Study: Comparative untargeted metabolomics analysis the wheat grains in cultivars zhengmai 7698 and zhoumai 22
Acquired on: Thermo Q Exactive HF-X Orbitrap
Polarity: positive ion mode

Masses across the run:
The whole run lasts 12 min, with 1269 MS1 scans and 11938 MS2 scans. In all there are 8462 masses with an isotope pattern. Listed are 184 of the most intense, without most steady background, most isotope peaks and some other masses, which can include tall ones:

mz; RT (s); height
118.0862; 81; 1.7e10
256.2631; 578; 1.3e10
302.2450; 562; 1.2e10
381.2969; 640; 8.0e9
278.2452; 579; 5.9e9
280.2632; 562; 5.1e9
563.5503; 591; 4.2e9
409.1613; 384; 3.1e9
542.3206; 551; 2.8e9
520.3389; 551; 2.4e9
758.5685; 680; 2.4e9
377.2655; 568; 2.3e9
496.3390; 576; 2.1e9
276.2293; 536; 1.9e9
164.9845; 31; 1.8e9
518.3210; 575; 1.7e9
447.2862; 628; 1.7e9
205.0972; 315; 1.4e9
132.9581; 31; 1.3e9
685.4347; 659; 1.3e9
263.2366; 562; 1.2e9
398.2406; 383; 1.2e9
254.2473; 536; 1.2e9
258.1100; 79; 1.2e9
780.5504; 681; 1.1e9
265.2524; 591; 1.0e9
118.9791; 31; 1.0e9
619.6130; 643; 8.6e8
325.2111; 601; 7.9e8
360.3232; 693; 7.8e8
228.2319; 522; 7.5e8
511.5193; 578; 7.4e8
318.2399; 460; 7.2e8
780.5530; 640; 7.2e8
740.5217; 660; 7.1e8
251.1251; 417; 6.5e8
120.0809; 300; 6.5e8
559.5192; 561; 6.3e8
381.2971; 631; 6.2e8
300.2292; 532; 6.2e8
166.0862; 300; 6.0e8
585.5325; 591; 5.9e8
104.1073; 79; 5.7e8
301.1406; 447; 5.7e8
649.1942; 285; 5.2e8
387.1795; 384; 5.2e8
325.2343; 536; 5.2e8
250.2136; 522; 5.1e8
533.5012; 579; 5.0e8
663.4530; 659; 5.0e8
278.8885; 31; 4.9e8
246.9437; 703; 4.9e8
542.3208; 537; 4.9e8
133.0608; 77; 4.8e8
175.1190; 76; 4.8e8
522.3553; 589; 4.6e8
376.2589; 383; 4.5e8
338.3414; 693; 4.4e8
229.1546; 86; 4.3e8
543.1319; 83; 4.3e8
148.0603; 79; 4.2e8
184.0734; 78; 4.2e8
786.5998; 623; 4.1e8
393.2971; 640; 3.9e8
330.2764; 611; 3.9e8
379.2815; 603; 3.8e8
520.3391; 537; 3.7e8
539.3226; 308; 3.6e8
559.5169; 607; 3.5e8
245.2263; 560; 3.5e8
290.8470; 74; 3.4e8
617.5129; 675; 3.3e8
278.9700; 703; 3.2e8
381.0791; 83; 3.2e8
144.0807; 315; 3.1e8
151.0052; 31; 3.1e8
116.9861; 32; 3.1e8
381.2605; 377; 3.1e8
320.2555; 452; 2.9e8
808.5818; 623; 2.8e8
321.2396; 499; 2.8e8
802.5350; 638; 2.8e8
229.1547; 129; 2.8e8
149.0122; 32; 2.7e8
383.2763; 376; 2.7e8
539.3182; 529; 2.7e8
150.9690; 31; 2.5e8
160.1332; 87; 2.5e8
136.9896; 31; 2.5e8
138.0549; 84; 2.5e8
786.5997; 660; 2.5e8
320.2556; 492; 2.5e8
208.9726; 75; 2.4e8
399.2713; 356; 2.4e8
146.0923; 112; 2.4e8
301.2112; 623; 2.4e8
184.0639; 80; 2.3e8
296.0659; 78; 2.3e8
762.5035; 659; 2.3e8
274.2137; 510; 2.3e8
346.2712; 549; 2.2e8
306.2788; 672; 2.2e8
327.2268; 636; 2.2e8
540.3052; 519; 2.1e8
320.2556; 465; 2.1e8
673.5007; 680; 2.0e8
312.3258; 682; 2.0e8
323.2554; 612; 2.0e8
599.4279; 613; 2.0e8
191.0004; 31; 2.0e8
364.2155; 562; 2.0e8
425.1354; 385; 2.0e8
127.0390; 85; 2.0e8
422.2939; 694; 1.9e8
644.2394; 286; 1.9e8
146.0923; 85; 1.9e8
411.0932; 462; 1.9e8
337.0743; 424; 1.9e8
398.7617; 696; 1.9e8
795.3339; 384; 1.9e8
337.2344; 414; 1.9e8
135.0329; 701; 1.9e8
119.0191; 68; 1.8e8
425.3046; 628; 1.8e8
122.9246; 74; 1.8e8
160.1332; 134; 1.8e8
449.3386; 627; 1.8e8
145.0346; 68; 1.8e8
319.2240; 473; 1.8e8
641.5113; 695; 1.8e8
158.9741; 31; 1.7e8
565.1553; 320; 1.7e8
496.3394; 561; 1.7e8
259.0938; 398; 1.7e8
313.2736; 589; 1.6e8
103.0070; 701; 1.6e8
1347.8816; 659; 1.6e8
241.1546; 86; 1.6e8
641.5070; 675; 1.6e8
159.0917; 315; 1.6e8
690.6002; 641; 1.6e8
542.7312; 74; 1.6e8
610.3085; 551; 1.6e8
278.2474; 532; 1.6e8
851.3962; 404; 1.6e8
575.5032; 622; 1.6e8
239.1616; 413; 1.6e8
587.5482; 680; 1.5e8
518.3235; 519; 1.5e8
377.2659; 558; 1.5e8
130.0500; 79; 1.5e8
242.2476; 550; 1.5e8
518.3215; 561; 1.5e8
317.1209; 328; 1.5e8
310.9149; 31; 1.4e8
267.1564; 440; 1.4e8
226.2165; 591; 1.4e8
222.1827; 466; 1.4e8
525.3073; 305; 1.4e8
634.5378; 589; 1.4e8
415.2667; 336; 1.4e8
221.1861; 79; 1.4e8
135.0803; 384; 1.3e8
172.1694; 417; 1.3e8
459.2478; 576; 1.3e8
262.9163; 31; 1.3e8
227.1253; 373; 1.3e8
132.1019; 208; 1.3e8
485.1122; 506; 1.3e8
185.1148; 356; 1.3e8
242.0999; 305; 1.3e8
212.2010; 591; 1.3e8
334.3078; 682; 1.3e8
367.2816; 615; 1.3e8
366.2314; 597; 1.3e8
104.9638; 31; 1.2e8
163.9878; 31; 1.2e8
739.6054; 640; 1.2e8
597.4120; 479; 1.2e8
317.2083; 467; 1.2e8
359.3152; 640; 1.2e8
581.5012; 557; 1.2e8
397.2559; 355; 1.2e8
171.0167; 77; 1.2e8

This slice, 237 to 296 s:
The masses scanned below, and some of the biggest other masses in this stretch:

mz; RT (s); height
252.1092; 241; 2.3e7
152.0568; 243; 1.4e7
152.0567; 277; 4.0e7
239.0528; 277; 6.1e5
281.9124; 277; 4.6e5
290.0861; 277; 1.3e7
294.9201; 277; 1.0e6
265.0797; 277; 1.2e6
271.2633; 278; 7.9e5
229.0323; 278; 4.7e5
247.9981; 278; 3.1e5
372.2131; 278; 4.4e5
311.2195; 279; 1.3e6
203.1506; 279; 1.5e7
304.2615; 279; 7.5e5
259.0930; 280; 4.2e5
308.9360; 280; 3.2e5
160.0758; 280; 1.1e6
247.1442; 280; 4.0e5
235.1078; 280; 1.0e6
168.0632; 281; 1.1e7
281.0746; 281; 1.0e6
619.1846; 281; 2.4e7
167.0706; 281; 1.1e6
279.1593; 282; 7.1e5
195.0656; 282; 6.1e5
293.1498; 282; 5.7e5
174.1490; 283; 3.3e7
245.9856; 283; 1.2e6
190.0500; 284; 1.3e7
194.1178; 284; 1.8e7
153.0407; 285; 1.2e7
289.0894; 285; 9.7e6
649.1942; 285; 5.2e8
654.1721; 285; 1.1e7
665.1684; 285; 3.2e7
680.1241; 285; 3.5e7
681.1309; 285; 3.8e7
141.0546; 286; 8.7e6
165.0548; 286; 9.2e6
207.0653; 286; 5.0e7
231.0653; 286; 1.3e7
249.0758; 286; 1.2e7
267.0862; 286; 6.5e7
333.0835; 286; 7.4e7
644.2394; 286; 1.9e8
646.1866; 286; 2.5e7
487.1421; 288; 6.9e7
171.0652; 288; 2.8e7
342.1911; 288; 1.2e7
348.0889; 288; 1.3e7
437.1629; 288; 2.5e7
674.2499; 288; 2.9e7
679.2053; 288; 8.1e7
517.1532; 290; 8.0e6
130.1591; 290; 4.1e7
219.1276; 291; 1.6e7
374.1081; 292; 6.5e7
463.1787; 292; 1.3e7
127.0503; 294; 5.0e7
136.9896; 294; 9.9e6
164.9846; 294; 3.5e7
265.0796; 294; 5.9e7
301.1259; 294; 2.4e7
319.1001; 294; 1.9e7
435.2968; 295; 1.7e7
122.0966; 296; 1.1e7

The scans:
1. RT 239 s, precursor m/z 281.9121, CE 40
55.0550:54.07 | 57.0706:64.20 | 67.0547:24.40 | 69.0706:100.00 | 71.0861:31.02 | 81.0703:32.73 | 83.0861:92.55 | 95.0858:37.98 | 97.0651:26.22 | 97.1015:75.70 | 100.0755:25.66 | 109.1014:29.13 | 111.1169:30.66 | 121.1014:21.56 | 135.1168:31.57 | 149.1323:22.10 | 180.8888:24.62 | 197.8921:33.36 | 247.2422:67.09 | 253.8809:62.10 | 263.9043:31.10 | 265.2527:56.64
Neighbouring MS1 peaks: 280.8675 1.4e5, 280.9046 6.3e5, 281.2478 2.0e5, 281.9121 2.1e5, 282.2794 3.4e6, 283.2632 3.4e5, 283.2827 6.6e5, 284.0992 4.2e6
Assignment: Precursor loses C2H4 to 253.8809. By mass alone: 81.0703 C6H9+, 71.0861 C5H11+, 69.0706 C5H9+, 67.0547 C5H7+, 57.0706 C4H9+, 55.0550 C4H7+. The spectrum may be mixed.

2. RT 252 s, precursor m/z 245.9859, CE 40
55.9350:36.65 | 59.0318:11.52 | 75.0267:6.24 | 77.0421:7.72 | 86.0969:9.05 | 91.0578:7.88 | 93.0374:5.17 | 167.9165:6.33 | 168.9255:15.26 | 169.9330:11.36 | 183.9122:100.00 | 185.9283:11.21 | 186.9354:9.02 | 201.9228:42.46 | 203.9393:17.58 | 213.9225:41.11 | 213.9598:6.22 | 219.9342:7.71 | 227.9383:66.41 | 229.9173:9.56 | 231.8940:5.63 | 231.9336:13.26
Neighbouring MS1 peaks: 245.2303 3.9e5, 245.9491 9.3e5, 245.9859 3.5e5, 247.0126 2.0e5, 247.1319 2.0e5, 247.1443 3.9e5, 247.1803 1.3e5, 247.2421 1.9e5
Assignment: Likely inorganic or metal-containing ion. Estimated probability 0.80. The spectrum may be mixed.

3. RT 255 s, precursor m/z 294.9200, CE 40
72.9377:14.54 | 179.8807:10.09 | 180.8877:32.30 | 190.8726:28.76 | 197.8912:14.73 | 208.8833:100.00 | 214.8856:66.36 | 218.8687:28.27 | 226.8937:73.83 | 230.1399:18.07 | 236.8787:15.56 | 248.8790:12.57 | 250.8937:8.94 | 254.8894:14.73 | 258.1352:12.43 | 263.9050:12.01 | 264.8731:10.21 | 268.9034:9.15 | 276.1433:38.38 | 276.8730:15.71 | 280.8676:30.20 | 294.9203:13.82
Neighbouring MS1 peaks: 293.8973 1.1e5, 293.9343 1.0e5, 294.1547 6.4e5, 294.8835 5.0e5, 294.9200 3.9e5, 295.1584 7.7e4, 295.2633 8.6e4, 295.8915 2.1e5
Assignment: Likely inorganic or metal-containing ion. Estimated probability 0.80. The spectrum may be mixed.

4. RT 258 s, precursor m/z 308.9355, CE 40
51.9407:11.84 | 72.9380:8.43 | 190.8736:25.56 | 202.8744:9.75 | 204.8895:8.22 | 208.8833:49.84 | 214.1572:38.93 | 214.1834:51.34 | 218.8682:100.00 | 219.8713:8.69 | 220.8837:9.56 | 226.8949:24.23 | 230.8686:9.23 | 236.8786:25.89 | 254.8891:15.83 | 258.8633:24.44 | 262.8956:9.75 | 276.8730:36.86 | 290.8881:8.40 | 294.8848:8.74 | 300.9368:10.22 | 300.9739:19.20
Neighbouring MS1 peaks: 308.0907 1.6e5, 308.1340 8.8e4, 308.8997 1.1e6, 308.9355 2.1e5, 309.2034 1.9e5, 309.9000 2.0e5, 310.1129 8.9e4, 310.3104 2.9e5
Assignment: Likely inorganic or metal-containing ion. Estimated probability 0.80. The spectrum may be mixed.

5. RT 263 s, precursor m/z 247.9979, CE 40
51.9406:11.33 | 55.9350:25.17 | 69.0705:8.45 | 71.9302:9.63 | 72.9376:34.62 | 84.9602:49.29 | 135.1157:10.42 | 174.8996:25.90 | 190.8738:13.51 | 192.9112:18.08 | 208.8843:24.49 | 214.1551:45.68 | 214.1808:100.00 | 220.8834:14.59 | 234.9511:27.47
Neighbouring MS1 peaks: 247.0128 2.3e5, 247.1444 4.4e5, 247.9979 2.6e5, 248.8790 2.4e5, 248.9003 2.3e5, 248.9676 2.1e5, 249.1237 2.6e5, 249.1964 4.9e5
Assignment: Likely inorganic or metal-containing ion. Estimated probability 0.65. The spectrum may be mixed.

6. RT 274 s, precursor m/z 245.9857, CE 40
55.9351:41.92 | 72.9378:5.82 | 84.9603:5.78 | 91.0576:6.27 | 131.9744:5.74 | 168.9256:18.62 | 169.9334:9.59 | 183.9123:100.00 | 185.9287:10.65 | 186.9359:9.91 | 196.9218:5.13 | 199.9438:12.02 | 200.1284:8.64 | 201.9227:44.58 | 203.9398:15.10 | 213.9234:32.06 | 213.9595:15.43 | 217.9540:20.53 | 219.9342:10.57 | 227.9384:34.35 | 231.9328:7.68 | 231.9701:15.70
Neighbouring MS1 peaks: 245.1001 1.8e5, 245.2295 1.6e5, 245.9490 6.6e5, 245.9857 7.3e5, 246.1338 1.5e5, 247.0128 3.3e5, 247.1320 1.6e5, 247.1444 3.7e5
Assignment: Likely inorganic or metal-containing ion. Estimated probability 0.80. The spectrum may be mixed.

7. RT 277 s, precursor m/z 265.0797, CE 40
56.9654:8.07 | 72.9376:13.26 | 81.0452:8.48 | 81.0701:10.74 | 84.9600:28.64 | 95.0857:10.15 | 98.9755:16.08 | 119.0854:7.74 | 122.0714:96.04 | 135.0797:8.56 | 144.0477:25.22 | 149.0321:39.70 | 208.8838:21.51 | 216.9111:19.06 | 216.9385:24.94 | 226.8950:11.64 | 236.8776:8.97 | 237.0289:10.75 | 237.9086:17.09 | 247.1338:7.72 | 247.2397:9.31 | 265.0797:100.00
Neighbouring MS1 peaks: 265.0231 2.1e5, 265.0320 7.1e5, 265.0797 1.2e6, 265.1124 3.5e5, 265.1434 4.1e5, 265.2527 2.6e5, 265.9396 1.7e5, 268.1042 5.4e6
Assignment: Ion formula C10H14N2NaO5+; adduct and structure open. A better scan would help confirm this. The spectrum may be mixed.

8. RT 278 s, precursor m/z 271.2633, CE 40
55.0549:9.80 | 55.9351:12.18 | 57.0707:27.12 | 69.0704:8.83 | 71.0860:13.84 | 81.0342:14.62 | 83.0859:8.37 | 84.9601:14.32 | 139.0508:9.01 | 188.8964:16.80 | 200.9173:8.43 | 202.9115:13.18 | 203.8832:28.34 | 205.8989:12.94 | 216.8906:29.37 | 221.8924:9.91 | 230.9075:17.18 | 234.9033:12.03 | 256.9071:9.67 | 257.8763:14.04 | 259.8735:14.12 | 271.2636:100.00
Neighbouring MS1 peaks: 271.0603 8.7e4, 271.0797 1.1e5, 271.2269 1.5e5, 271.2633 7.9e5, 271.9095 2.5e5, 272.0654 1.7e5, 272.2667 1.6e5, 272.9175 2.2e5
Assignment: Ion C17H35O2+, likely [M+H]+ of C17H34O2; structure open.

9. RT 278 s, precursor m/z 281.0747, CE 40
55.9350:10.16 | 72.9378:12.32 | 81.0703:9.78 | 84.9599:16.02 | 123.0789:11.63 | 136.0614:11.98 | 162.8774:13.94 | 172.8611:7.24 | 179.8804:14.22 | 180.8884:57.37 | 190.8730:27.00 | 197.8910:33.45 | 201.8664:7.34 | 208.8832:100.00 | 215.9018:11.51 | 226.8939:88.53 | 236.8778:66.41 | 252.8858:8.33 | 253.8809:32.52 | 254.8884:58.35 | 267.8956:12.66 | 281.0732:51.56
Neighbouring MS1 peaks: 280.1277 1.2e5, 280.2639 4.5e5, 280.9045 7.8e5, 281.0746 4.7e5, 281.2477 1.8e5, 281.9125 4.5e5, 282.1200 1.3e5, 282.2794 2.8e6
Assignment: Likely inorganic or metal-containing ion. Estimated probability 0.80. The spectrum may be mixed.

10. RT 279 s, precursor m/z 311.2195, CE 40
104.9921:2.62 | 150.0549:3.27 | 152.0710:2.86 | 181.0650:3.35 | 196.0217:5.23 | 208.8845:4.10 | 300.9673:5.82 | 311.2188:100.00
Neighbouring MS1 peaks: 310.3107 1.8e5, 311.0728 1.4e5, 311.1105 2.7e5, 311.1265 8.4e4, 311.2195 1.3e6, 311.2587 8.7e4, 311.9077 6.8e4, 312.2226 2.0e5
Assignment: Tentative composition C16H32NaO4+. Another ion of the same compound would help confirm this.

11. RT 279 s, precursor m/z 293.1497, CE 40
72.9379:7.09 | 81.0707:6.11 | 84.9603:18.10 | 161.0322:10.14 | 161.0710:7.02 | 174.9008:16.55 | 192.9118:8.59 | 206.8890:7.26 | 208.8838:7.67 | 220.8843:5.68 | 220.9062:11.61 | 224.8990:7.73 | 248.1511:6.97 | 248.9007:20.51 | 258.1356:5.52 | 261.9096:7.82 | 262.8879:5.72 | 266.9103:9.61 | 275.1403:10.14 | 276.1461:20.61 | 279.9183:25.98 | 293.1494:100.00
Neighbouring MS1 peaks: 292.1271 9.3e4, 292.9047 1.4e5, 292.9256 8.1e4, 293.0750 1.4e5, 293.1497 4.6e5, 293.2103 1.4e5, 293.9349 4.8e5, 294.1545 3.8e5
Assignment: Precursor loses H2O to 275.1403. By mass alone: 81.0707 C6H9+. The spectrum may be mixed.

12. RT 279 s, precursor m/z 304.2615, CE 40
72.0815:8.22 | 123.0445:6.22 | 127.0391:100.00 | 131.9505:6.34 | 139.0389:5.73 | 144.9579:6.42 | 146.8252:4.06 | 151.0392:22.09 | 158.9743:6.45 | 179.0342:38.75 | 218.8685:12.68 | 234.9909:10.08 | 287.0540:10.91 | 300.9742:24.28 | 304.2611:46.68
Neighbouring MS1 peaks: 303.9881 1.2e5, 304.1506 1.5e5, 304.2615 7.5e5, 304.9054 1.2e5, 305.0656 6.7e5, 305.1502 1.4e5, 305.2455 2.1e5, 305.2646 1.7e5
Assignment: Tentative composition C18H35NNaO+. Another ion of the same compound would help confirm this.

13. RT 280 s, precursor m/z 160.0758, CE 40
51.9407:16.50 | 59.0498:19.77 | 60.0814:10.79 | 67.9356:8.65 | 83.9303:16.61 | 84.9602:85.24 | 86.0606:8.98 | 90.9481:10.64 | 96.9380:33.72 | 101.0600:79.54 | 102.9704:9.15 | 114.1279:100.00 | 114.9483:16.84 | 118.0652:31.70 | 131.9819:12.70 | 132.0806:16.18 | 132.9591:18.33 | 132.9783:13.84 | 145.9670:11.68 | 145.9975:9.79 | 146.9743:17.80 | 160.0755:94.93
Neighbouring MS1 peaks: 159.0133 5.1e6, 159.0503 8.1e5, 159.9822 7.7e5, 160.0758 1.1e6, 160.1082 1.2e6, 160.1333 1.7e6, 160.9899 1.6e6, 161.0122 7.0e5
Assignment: Tentative composition C10H10NO+. Possibly formed in the source. Some main peaks are unassigned, so the spectrum may be mixed. The spectrum may be mixed.

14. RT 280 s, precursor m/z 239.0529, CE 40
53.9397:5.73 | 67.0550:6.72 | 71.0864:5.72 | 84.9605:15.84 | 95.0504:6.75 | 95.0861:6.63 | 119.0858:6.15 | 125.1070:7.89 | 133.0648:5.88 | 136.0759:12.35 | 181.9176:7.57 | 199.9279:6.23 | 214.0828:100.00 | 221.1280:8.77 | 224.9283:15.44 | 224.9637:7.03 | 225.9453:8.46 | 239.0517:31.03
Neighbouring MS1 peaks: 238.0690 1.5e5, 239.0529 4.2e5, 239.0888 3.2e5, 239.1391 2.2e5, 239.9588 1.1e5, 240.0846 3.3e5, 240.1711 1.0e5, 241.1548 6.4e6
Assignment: Tentative composition C9H12NaO6+. Another ion of the same compound would help confirm this. The spectrum may be mixed.

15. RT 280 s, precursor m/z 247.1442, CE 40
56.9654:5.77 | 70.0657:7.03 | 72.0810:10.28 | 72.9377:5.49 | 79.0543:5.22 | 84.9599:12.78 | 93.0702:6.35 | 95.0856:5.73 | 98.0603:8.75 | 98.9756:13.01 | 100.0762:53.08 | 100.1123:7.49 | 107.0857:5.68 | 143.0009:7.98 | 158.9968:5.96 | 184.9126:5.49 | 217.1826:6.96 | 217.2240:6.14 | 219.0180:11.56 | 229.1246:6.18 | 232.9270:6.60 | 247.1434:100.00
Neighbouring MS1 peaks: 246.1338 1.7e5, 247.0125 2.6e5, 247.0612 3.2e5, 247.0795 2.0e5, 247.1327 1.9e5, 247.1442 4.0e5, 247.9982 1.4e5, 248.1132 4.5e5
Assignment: Tentative composition C14H19N2O2+. A better scan would help confirm this. Estimated probability 0.81. The spectrum may be mixed.
Peak assignments: 70.0657 C4H8N+ loss of C10H11NO2; 72.0810 C4H10N+ loss of C10H9NO2; 79.0543 C6H7+ loss of C8H12N2O2; 93.0702 C7H9+ loss of C7H10N2O2; 95.0856 C7H11+ loss of C7H8N2O2; 98.0603 C5H8NO+ loss of C9H11NO; 100.0762 C5H10NO+ loss of C9H9NO; 100.1123 C6H14N+ loss of C8H5NO2; 107.0857 C8H11+ loss of C6H8N2O2; 247.1434 C14H19N2O2+ precursor

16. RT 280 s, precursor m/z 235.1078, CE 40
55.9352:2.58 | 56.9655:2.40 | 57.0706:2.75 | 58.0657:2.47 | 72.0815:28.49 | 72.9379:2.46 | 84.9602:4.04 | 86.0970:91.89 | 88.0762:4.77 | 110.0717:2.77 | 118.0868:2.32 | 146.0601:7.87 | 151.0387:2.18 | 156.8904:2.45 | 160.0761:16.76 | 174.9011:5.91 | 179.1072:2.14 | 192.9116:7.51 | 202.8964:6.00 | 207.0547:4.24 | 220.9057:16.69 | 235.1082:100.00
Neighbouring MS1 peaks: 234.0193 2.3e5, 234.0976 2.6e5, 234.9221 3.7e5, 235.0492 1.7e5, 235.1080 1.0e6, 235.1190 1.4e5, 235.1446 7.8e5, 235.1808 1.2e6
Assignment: Tentative composition C12H15N2O3+. This spectrum alone may not be enough to confirm it. The spectrum may be mixed.

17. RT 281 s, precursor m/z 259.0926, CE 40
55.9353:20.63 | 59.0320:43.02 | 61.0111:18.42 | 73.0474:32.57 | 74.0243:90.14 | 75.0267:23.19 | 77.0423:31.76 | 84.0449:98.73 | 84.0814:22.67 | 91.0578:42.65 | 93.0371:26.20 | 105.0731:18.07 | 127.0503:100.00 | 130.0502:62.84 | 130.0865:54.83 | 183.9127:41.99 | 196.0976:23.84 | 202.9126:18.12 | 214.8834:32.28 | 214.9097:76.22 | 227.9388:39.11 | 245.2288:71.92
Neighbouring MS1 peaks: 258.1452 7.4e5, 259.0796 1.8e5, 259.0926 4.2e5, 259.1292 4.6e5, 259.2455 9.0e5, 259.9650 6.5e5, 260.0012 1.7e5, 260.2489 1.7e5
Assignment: The ion at 130.0502 would be the monomer if this is a proton-bound dimer. Candidate ion formulas, none certain: C10H15N2O6+ 0.12. Precursor loses C5H7NO3 to 130.0502, C5H8O4 to 127.0503. By mass alone: 130.0502 C5H8NO3+, 127.0503 C5H7N2O2+, 84.0814 C5H10N+, 84.0449 C4H6NO+, 74.0243 C2H4NO2+. Often a marker: 84.0814 (lysine or pipecolate immonium), 84.0449 (glutamate or glutamine fragment); isomers are possible. The spectrum may be mixed.

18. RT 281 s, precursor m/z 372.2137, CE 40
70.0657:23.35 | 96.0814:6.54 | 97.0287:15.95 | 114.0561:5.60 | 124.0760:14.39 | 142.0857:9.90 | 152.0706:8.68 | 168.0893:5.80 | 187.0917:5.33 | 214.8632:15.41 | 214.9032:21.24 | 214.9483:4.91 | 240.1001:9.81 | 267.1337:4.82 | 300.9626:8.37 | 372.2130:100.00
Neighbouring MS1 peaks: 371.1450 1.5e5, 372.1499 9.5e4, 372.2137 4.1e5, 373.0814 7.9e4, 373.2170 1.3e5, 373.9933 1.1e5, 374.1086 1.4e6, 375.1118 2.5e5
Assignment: By mass alone: 97.0287 C5H5O2+, 96.0814 C6H10N+, 70.0657 C4H8N+. Often a marker: 70.0657 (proline immonium); isomers are possible.

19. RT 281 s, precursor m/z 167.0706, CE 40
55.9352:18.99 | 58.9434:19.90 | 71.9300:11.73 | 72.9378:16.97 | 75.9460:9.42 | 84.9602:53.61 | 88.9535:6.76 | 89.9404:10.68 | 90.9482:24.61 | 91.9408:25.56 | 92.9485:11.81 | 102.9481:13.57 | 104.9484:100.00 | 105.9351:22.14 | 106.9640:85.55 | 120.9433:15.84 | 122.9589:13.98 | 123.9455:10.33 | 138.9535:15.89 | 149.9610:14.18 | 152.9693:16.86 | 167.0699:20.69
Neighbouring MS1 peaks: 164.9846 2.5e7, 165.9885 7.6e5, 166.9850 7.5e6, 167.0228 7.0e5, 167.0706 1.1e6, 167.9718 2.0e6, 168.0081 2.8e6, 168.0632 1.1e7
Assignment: Tentative composition C9H11O3+. Possibly formed in the source. Some main peaks are unassigned, so the spectrum may be mixed. The spectrum may be mixed.

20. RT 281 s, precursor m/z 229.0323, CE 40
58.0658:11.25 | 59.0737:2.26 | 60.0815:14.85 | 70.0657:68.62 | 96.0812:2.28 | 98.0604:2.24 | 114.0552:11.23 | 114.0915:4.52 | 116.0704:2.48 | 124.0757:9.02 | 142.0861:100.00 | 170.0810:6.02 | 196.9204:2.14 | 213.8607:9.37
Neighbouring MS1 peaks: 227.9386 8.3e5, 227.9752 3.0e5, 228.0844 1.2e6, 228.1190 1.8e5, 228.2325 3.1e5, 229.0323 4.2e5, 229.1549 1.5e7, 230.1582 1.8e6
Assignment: Unknown. The spectrum may be mixed.

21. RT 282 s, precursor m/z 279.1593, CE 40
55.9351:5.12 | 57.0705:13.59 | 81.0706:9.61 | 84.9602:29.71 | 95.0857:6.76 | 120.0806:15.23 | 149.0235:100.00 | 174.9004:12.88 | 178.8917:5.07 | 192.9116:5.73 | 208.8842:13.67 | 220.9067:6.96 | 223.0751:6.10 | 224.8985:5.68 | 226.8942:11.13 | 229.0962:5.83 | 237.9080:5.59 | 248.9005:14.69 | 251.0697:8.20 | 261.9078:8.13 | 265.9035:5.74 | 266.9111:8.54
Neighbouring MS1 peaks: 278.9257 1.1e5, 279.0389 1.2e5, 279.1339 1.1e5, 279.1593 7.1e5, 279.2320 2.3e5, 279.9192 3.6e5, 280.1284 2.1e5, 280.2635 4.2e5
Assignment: Candidate ion formulas, none certain: C16H23O4+ 0.13. By mass alone: 120.0806 C8H10N+, 95.0857 C7H11+, 81.0706 C6H9+, 57.0705 C4H9+. Often a marker: 120.0806 (phenylalanine immonium); isomers are possible. The spectrum may be mixed.

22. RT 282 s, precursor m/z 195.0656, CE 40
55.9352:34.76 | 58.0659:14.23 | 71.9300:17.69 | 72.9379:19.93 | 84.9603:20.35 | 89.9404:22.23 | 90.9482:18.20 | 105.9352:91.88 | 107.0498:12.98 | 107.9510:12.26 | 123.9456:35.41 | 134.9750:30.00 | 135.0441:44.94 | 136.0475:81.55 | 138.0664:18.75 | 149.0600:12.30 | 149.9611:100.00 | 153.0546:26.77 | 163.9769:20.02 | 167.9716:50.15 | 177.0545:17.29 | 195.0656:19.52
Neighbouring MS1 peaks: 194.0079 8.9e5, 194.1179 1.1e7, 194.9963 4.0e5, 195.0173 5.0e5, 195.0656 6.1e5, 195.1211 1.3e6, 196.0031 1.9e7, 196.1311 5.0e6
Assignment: Tentative composition C10H11O4+. Another ion of the same compound would help confirm this. Some main peaks are unassigned, so the spectrum may be mixed. The spectrum may be mixed.

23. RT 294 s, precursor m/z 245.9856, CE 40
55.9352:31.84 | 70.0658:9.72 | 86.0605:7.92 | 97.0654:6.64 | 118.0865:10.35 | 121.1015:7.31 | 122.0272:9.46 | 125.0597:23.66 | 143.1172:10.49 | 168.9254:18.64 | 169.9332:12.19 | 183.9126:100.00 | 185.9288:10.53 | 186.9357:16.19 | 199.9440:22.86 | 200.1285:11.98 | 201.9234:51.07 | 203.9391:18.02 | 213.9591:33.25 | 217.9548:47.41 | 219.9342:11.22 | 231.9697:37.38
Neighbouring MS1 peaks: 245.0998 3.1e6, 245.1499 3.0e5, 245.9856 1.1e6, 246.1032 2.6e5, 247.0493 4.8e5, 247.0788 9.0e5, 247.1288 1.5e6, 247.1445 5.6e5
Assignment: Likely inorganic or metal-containing ion. Estimated probability 0.80.

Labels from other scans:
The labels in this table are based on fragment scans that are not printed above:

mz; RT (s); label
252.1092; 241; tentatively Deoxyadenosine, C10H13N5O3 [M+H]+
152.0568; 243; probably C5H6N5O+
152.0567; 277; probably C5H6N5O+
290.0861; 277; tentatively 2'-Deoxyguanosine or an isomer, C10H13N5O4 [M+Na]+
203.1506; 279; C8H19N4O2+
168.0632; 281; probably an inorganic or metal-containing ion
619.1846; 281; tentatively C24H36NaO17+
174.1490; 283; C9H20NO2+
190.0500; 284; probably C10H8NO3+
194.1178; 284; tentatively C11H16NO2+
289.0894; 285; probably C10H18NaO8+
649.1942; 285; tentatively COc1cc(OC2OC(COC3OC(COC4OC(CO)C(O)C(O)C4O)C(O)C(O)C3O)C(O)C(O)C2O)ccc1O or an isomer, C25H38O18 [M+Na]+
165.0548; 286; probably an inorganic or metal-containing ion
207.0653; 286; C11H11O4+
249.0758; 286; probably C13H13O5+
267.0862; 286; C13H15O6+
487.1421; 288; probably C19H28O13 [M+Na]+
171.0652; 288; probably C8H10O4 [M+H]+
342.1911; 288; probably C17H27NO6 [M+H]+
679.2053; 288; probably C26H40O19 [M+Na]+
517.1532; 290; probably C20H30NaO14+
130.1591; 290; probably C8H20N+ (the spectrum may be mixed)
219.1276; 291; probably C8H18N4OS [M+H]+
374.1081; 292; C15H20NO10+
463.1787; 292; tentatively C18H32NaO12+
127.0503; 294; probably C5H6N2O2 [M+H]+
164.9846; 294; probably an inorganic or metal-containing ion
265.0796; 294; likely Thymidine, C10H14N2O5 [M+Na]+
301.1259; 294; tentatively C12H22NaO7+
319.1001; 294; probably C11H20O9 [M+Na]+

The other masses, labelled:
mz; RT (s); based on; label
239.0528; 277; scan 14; tentatively C9H12NaO6+ (the spectrum may be mixed)
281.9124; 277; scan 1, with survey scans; probably an isotope peak of 279.9190
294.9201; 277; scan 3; probably an inorganic or metal-containing ion
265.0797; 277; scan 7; probably C10H14N2NaO5+ (the spectrum may be mixed)
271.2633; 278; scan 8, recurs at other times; probably C17H34O2 [M+H]+ (perhaps background, or a peak's tail)
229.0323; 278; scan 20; unlabelled
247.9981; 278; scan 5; probably an inorganic or metal-containing ion
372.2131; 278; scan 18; unlabelled
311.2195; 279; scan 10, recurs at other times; tentatively C16H32NaO4+ (perhaps background, or a peak's tail)
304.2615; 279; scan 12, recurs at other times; tentatively C18H35NNaO+ (perhaps background, or a peak's tail)
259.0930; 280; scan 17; unlabelled
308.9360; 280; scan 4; probably an inorganic or metal-containing ion
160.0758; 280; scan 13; tentatively C10H10NO+ (the spectrum may be mixed)
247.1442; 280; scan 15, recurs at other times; tentatively C14H19N2O2+ (the spectrum may be mixed) (perhaps background, or a peak's tail)
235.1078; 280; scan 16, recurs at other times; tentatively C12H15N2O3+ (the spectrum may be mixed) (perhaps background, or a peak's tail)
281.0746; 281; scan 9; probably an inorganic or metal-containing ion
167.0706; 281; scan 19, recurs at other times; tentatively C9H11O3+ (the spectrum may be mixed) (perhaps background, or a peak's tail)
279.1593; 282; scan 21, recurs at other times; unlabelled (perhaps background, or a peak's tail)
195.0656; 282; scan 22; tentatively C10H11O4+ (the spectrum may be mixed)
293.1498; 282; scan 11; unlabelled
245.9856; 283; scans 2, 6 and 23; probably an inorganic or metal-containing ion
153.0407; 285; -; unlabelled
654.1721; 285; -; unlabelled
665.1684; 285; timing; probably [M+K]+ of the molecule that gives 649.1942 (C25H38O18)
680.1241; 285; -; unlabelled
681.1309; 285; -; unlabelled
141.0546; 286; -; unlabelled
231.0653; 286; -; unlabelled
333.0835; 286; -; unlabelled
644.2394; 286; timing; probably [M+NH4]+ of the molecule that gives 649.1942 (C25H38O18)
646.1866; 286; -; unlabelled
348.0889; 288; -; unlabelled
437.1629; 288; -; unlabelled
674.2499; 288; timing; probably [M+NH4]+ of the molecule that gives 679.2053 (C26H40O19)
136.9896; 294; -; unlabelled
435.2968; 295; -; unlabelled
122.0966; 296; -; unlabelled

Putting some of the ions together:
- At 285 s, 3 masses probably come from one molecule, tentatively COc1cc(OC2OC(COC3OC(COC4OC(CO)C(O)C(O)C4O)C(O)C(O)C3O)C(O)C(O)C2O)ccc1O or an isomer (C25H38O18): 649.1942 [M+Na]+, 644.2394 [M+NH4]+ and 665.1684 [M+K]+.
- At 288 s, 2 masses probably come from one molecule, C26H40O19: 679.2053 [M+Na]+ and 674.2499 [M+NH4]+.